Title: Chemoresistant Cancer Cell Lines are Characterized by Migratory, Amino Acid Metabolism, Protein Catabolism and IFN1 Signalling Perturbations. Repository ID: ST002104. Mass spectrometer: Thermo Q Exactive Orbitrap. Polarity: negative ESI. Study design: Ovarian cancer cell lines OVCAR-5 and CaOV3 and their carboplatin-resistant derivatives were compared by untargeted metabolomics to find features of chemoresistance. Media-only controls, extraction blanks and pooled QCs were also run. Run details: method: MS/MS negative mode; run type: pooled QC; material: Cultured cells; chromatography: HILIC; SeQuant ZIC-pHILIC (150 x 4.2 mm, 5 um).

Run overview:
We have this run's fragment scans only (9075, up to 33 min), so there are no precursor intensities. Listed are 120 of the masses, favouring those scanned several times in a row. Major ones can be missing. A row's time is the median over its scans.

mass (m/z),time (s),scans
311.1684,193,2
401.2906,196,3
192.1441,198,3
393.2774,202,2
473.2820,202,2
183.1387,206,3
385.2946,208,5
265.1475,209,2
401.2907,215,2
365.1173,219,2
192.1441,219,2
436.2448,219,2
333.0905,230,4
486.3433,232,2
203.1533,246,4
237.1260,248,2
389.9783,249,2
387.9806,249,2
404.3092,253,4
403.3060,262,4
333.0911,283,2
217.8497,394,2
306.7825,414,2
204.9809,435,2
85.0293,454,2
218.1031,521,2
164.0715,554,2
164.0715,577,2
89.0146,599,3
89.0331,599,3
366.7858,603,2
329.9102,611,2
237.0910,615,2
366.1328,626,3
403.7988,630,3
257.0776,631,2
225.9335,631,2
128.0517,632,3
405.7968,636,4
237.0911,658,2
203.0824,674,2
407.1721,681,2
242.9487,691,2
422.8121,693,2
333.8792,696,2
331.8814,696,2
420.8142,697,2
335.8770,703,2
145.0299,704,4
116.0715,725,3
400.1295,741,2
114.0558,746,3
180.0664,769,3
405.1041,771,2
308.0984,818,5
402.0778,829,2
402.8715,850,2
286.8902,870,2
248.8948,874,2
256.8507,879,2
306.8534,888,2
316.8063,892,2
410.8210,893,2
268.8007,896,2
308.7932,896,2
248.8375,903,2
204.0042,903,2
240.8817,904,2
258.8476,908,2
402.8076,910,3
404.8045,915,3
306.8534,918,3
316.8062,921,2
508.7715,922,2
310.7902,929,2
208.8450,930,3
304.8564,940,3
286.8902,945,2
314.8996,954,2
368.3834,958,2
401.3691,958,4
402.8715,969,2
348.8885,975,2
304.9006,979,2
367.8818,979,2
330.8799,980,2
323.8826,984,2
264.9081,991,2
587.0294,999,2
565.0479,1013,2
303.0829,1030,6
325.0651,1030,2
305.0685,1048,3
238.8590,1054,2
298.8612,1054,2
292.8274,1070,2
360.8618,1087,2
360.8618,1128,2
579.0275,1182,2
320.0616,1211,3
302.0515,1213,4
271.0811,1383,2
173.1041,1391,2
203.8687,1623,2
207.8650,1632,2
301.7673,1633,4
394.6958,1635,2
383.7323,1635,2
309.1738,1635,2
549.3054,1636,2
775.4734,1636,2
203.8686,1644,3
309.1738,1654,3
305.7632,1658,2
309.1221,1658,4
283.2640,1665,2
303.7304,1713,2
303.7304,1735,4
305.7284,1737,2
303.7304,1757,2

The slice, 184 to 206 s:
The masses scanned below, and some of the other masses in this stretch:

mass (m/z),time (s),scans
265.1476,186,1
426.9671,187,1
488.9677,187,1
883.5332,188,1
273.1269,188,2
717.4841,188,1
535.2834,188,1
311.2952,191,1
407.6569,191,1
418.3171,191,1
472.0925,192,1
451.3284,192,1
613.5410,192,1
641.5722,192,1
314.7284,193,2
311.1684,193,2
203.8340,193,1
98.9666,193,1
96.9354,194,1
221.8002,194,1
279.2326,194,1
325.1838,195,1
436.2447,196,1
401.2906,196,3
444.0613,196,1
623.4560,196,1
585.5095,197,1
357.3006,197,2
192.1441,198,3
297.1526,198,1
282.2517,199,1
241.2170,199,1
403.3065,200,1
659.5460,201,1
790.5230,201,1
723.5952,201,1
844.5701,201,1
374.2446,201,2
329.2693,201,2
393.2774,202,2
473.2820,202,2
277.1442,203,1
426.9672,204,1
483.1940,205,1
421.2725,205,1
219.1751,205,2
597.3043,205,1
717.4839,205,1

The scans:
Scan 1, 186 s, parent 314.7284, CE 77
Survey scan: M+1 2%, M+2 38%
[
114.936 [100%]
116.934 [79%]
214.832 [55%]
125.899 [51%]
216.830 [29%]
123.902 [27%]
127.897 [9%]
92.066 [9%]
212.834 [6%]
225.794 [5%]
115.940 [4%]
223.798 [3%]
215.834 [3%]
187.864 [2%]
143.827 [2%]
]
Reads as inorganic or metal-containing ion. Estimated probability 0.80.

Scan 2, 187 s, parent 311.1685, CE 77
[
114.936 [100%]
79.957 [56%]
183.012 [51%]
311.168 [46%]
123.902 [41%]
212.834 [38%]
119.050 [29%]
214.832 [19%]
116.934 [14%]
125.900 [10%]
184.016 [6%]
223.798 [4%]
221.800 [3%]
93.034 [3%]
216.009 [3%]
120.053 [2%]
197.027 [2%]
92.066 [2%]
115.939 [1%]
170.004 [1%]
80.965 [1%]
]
Ion C17H27O3S-, likely [M-H]- of C17H28O3S; structure open. Much of the strong signal is not assigned to this ion. The spectrum may be mixed.

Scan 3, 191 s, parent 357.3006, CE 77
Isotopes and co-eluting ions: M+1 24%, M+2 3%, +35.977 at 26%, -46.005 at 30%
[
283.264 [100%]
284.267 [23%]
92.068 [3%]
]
The ion is C21H41O4-. Estimated probability 1.00.
Peak assignments:
283.264 C18H35O2- (loss of C3H6O2)

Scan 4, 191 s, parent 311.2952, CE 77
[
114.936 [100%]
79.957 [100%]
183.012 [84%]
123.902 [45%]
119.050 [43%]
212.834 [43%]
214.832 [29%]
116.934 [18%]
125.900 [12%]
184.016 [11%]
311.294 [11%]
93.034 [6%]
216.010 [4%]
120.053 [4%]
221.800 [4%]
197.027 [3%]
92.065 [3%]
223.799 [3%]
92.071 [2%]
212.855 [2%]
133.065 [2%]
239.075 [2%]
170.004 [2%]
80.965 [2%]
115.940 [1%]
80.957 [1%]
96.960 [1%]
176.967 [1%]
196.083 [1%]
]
The ion is C20H39O2-. This ion alone may not settle the call. Much of the strong signal is not assigned to this ion. The spectrum may be mixed.

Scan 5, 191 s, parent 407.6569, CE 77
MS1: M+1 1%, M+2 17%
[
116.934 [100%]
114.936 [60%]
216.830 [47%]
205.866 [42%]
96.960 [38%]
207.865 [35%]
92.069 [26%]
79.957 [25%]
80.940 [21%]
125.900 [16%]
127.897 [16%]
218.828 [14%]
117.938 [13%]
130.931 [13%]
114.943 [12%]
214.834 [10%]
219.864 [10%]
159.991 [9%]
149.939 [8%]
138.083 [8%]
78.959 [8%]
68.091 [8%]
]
Reads as inorganic or metal-containing ion. Estimated probability 0.80.

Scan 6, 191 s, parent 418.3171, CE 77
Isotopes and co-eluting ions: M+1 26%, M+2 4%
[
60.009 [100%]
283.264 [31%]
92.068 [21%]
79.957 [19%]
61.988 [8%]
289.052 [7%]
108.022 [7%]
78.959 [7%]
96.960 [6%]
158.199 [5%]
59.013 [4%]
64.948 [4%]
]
Tentative formulas, best first: C22H44NO6- 0.78. If C22H44NO6-: fragment formulas: 283.264 C18H35O2-, 60.009 CH2NO2-. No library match.

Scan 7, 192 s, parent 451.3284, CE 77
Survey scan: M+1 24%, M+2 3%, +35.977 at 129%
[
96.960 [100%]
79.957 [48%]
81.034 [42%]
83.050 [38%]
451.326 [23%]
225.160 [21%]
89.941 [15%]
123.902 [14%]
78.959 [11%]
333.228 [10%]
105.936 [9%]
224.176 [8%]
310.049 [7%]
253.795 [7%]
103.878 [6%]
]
No formula scored well. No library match.

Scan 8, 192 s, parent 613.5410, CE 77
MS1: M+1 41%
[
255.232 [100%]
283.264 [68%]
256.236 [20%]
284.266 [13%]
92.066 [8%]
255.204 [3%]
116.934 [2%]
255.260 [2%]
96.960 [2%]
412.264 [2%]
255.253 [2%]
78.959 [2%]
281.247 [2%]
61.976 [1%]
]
Tentative formulas, best first: C37H73O6- 0.72. If C37H73O6-: assigned ions: 283.264 C18H35O2-, 255.232 C16H31O2-. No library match.

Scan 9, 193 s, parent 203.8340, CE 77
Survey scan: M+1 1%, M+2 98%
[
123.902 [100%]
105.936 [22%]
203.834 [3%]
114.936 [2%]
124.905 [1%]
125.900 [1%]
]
Reads as inorganic or metal-containing ion. Estimated probability 0.80.

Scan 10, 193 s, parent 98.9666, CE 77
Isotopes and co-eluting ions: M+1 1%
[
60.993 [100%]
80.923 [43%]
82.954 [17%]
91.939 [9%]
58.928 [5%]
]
Reads as inorganic or metal-containing ion. Estimated probability 0.80.

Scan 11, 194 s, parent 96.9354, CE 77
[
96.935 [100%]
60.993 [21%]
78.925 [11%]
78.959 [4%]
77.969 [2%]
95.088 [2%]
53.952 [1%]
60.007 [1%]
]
Reads as inorganic or metal-containing ion. Estimated probability 0.80. The spectrum may be mixed.

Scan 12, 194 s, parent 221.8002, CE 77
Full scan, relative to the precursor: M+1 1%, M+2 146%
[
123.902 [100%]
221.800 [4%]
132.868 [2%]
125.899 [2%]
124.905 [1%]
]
Reads as inorganic or metal-containing ion. Estimated probability 0.80.

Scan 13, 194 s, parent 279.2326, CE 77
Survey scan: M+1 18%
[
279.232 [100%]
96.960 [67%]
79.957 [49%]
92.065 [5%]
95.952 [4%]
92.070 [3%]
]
Ion formula probably C18H31O2-. Much of the strong signal is not assigned to this ion.

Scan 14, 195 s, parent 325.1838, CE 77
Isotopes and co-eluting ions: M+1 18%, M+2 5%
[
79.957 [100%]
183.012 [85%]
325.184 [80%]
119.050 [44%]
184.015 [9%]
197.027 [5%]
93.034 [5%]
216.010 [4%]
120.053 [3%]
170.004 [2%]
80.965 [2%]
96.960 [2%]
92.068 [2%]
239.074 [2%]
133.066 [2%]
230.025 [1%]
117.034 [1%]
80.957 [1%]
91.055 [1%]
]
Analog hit: C11-LAS | CCCCCCC(CCCC)c1ccc(S(=O)(=O)O)cc1 | [M-H]- | delta +14.0157 | +CH2. 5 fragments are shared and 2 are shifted. Likely C18H30O3S, observed as [M-H]-. Reads as one more CH2 (methylated form or homolog).
Peak assignments:
80.965 HO3S-
93.034 C6H5O-
119.050 C8H7O-
133.066 C9H9O- (loss of C9H20O2S)
183.012 C8H7O3S- (loss of C10H22)
197.027 C9H9O3S- (loss of C9H20)
325.184 C18H29O3S- precursor

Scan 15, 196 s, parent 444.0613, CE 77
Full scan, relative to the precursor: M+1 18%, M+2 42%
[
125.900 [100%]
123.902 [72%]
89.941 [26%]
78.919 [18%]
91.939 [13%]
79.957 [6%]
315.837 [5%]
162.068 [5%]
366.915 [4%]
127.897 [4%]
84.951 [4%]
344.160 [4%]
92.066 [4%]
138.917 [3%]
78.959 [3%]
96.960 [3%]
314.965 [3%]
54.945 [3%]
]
Reads as inorganic or metal-containing ion. Estimated probability 0.65.

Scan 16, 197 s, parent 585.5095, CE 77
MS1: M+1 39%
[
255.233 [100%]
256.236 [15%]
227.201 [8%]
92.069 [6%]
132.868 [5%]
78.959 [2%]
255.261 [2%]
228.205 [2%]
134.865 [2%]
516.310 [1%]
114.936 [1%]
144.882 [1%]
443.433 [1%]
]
Tentative formulas, best first: C35H69O6- 0.78. If C35H69O6-: assigned product ions: 255.233 C16H31O2-, 227.201 C14H27O2-. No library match.

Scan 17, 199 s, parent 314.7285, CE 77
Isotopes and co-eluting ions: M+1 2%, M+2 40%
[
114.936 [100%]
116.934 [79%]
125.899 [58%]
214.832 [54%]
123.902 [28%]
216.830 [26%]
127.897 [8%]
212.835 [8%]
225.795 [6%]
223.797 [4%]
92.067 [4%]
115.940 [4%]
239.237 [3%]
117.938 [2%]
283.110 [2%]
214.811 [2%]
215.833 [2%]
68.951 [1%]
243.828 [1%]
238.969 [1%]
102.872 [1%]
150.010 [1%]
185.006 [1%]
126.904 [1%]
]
Reads as inorganic or metal-containing ion. Estimated probability 0.80.

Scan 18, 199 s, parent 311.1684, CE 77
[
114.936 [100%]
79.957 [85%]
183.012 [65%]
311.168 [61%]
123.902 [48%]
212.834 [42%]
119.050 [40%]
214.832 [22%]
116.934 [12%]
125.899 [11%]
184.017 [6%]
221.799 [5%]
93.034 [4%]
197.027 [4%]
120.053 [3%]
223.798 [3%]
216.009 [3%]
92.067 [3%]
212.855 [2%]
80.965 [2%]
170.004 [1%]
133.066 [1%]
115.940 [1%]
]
Ion C17H27O3S-, likely [M-H]- of C17H28O3S; structure open. The spectrum may be mixed.

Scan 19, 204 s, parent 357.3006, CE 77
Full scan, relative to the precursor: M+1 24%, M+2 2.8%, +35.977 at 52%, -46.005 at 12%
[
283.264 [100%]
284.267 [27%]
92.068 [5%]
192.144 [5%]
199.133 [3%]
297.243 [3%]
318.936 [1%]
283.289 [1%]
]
The ion is C21H41O4-. Estimated probability 1.00.
Peak assignments:
283.264 C18H35O2- (loss of C3H6O2)

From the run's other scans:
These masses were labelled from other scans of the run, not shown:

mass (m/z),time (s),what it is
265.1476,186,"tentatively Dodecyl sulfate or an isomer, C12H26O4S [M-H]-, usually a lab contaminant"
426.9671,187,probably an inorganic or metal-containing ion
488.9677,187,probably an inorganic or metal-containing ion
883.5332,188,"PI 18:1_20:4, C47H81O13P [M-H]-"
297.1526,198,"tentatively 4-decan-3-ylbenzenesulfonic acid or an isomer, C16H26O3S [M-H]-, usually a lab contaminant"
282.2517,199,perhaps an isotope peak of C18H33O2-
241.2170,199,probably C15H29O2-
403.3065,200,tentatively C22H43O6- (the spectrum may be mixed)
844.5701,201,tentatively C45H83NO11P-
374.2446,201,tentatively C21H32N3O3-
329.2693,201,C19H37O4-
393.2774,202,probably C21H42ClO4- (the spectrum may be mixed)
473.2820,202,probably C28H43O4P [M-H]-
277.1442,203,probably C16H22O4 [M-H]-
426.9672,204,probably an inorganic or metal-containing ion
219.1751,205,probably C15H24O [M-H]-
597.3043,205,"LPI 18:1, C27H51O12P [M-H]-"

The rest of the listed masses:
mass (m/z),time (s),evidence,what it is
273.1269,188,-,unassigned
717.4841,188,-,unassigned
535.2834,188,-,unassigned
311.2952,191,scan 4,probably C20H39O2- (the spectrum may be mixed)
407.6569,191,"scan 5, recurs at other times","probably an inorganic or metal-containing ion (perhaps background, or a peak's tail)"
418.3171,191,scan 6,unassigned
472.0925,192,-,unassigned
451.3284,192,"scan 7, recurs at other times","unassigned (perhaps background, or a peak's tail)"
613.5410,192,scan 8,unassigned
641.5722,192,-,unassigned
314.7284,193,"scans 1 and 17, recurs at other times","probably an inorganic or metal-containing ion (perhaps background, or a peak's tail)"
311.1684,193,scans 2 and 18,probably C17H28O3S [M-H]- (the spectrum may be mixed)
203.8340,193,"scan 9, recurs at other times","probably an inorganic or metal-containing ion (perhaps background, or a peak's tail)"
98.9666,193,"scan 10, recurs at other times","probably an inorganic or metal-containing ion (perhaps background, or a peak's tail)"
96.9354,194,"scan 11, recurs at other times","probably an inorganic or metal-containing ion (perhaps background, or a peak's tail)"
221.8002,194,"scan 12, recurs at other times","probably an inorganic or metal-containing ion (perhaps background, or a peak's tail)"
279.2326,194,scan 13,tentatively C18H31O2- (the spectrum may be mixed)
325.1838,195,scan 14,probably C18H30O3S [M-H]-
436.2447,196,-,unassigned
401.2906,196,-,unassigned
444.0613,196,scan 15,probably an inorganic or metal-containing ion
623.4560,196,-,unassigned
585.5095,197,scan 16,unassigned
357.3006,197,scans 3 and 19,C21H41O4-
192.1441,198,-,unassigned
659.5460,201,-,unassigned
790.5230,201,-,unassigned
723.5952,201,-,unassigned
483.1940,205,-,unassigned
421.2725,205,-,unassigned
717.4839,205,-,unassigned